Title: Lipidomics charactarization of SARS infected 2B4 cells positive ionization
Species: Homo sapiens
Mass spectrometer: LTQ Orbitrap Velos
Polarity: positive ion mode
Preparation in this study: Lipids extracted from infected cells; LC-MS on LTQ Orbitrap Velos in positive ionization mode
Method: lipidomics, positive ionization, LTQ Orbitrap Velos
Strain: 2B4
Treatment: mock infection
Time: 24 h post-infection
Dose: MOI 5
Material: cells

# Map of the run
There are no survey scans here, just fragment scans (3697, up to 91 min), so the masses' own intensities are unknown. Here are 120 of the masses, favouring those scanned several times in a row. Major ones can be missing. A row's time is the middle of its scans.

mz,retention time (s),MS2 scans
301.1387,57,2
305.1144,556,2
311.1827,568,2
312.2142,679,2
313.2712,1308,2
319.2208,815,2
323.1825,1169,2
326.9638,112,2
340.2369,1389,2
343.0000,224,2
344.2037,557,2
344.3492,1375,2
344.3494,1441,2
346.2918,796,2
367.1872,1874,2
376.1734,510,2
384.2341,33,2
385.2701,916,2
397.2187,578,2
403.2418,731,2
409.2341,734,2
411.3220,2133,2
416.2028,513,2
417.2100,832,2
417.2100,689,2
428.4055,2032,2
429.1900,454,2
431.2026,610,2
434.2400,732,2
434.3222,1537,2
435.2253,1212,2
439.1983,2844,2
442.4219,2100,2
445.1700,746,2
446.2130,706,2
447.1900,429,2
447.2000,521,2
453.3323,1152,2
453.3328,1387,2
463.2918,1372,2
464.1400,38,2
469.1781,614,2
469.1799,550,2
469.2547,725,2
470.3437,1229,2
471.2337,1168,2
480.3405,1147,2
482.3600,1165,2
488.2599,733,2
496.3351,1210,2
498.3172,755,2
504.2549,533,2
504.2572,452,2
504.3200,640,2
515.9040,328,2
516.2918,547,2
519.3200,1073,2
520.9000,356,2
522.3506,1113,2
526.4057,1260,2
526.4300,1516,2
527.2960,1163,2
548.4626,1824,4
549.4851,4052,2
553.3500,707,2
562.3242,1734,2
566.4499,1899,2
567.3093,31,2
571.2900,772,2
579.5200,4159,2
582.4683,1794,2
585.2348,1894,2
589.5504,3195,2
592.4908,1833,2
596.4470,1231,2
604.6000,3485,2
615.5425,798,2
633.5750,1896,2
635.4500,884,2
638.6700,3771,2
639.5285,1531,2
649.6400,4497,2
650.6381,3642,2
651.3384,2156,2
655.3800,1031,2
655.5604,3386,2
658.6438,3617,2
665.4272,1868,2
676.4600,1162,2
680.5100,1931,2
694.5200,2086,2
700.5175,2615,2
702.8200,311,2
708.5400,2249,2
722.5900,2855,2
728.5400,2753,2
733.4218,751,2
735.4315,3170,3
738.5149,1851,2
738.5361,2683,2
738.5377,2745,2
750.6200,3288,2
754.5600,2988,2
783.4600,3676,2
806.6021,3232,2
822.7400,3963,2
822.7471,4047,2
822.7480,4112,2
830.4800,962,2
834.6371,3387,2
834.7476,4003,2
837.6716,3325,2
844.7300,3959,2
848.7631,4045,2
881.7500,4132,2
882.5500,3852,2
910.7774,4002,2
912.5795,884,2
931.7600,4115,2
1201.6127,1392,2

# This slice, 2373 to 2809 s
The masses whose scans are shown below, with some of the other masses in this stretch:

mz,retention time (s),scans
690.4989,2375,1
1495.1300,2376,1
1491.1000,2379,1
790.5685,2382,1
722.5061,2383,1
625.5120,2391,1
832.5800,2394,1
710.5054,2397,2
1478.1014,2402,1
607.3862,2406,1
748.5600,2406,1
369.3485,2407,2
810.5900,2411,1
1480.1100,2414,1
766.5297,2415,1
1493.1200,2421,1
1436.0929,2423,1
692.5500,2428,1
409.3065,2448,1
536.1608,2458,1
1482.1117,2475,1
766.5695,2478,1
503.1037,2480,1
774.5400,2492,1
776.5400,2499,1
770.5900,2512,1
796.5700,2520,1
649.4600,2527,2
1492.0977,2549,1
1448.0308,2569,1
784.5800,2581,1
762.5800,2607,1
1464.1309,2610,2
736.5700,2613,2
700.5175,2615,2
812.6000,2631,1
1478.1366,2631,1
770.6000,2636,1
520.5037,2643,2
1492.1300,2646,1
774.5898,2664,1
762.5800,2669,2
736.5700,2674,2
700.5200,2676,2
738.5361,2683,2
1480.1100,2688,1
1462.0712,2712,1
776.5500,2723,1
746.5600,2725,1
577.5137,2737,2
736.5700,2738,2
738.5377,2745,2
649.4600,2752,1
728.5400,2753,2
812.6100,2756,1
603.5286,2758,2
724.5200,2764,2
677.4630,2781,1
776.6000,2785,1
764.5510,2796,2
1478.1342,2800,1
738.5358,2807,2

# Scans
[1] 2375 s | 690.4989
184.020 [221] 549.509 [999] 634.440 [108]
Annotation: Formula candidates: C37H73NO8P+ 0.18.

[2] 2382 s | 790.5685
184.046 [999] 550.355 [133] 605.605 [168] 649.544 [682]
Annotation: Tentative composition C46H81NO7P+. A better scan would help confirm this.

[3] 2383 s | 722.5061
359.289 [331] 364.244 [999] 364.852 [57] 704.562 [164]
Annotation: Tentative composition C41H73NO7P+. A better scan would help confirm this.

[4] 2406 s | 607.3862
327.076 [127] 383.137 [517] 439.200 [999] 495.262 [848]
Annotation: Likely formula C38H55O4P ([M+H]+, ion C38H56O4P+). Estimated probability 0.86.
Candidates for C38H55O4P [M+H]+, with the chance of each: CC(C)(C)c1ccc(OP(=O)(Oc2ccc(C(C)(C)C)cc2C(C)(C)C)Oc2ccc(C(C)(C)C)cc2C(C)(C)C)cc1 (in silico): 16% | (2-tert-butylphenyl) bis(2,4-ditert-butylphenyl) phosphate, CC(C)(C)c1ccc(OP(=O)(Oc2ccccc2C(C)(C)C)Oc2ccc(C(C)(C)C)cc2C(C)(C)C)c(C(C)(C)C)c1: 4% | other: 80%
Assigned peaks: 495.262: C30H40O4P+ | 439.200: C26H32O4P+ | 383.137: C22H24O4P+ | 327.076: C18H16O4P+

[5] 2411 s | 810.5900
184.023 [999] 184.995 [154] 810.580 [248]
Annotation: Tentative composition C46H85NO8P+. A better scan would help confirm this. Estimated probability 0.56.
Assigned peaks: 184.023: C7H6NO5+

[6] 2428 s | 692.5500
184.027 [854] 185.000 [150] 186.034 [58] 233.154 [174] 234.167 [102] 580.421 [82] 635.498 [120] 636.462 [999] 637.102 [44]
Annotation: Tentative composition C38H79NO7P+. A better scan would help confirm this.

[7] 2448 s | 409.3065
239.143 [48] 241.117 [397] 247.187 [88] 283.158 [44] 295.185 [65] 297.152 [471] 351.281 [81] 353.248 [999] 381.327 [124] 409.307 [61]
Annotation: Tentative composition C28H41O2+. A better scan would help confirm this.

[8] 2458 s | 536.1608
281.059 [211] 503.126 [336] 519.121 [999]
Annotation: Reads as siloxane background ion. A better scan would help confirm this. Estimated probability 0.93.

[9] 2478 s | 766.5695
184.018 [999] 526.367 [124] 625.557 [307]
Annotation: Tentative composition C44H81NO7P+. Some main peaks are unassigned, so the spectrum may be mixed.

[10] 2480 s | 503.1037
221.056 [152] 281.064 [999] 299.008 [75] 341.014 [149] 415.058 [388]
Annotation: Reads as siloxane background ion. A better scan would help confirm this. Estimated probability 0.93.

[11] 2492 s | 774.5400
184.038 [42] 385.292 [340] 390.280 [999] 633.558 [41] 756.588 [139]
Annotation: The ion is C45H77NO7P+. A better scan would help confirm this.

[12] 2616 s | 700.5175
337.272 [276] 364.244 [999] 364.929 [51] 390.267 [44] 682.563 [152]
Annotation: Tentative composition C39H75NO7P+. Estimated probability 0.86. Likely class: Glycerophospholipids.
Assigned peaks: 364.244: C21H34NO4+ | 337.272: C21H37O3+

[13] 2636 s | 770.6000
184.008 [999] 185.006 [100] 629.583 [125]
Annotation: Tentative composition C44H85NO7P+.

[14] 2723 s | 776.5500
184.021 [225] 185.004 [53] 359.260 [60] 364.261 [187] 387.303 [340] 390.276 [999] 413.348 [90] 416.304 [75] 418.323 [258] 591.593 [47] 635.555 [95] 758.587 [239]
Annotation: Tentative composition C45H79NO7P+. Estimated probability 0.85. Likely class: Glycerophospholipids. A better scan would help confirm this.
Assigned peaks: 390.276: C27H36NO+ | 387.303: C29H39+ | 364.261: C25H34NO+

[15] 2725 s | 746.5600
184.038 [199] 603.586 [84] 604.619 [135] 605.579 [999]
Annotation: Tentative composition C41H81NO8P+. A better scan would help confirm this.

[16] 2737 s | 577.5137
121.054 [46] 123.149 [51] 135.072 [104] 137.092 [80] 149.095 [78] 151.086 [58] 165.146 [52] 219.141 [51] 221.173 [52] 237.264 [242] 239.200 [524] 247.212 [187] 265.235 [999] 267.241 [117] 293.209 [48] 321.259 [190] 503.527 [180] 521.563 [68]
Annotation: The ion is C37H69O4+. A better scan would help confirm this.

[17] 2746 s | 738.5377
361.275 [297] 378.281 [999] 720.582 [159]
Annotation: Tentative composition C42H77NO7P+.

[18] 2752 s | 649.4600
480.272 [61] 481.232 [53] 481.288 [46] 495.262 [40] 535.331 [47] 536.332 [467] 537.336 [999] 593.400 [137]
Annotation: Formula candidates: C38H65O8+ 0.15. Mass differences fit C4H8 to 593.400.

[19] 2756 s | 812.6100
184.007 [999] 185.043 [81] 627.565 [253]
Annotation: Tentative composition C46H87NO8P+.

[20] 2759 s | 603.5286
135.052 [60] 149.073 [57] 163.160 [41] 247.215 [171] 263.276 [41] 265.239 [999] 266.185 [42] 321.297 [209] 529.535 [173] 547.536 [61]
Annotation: The ion is C39H71O4+. A better scan would help confirm this.

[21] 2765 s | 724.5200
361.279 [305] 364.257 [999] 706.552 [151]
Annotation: Tentative composition C41H75NO7P+. Estimated probability 0.60.
Assigned peaks: 364.257: C18H39NO4P+

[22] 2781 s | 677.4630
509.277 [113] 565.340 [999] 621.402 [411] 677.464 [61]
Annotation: Tentative composition C43H66O4P+. Estimated probability 0.52.
Assigned peaks: 677.464: C43H66O4P+ (precursor) | 621.402: C39H58O4P+ (loss of C4H8) | 565.340: C35H50O4P+ | 509.277: C31H42O4P+

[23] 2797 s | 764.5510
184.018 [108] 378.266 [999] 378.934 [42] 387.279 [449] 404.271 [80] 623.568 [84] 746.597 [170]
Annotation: Tentative composition C44H79NO7P+. A better scan would help confirm this. Estimated probability 0.67.

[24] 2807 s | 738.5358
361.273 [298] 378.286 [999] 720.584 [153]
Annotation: The ion is C42H77NO7P+. Estimated probability 0.97. Likely class: Glycerophospholipids. A better scan would help confirm this.

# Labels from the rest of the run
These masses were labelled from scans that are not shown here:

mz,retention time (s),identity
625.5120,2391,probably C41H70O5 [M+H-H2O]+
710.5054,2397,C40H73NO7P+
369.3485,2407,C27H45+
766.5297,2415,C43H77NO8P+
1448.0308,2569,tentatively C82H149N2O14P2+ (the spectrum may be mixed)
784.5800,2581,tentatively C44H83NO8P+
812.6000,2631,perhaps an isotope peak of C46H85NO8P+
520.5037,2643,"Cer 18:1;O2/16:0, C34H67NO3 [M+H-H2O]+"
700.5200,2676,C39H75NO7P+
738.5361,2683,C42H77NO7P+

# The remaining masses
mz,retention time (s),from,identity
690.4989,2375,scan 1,unknown
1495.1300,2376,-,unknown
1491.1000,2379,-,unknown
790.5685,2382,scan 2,tentatively C46H81NO7P+
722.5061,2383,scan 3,tentatively C41H73NO7P+
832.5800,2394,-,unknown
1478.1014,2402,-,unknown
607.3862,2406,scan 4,probably C38H55O4P [M+H]+
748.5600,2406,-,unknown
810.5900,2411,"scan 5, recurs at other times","tentatively C46H85NO8P+ (perhaps background, or a peak's tail)"
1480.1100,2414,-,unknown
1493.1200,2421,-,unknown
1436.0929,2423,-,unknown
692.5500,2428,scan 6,tentatively C38H79NO7P+
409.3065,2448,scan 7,tentatively C28H41O2+
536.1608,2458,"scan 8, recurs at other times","probably a siloxane background ion (perhaps background, or a peak's tail)"
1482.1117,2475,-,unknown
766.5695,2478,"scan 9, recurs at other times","tentatively C44H81NO7P+ (the spectrum may be mixed) (perhaps background, or a peak's tail)"
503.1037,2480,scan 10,probably a siloxane background ion
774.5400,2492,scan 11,probably C45H77NO7P+
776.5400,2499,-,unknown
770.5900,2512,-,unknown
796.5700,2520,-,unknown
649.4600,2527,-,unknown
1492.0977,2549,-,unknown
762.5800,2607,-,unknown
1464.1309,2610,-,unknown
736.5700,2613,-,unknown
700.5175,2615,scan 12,tentatively C39H75NO7P+
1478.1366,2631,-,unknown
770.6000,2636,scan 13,tentatively C44H85NO7P+
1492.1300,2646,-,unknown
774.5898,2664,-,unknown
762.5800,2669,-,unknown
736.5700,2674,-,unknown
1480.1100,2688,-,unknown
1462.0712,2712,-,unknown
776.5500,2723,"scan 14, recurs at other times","tentatively C45H79NO7P+ (perhaps background, or a peak's tail)"
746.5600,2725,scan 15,tentatively C41H81NO8P+
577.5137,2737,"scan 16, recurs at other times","probably C37H69O4+ (perhaps background, or a peak's tail)"
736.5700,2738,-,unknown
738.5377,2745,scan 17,tentatively C42H77NO7P+
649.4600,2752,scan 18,unknown
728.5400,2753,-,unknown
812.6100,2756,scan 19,tentatively C46H87NO8P+
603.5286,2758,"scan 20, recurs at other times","probably C39H71O4+ (perhaps background, or a peak's tail)"
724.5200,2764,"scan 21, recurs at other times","tentatively C41H75NO7P+ (perhaps background, or a peak's tail)"
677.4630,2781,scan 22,tentatively C43H66O4P+
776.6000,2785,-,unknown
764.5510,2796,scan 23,tentatively C44H79NO7P+
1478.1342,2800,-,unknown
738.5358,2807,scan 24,probably C42H77NO7P+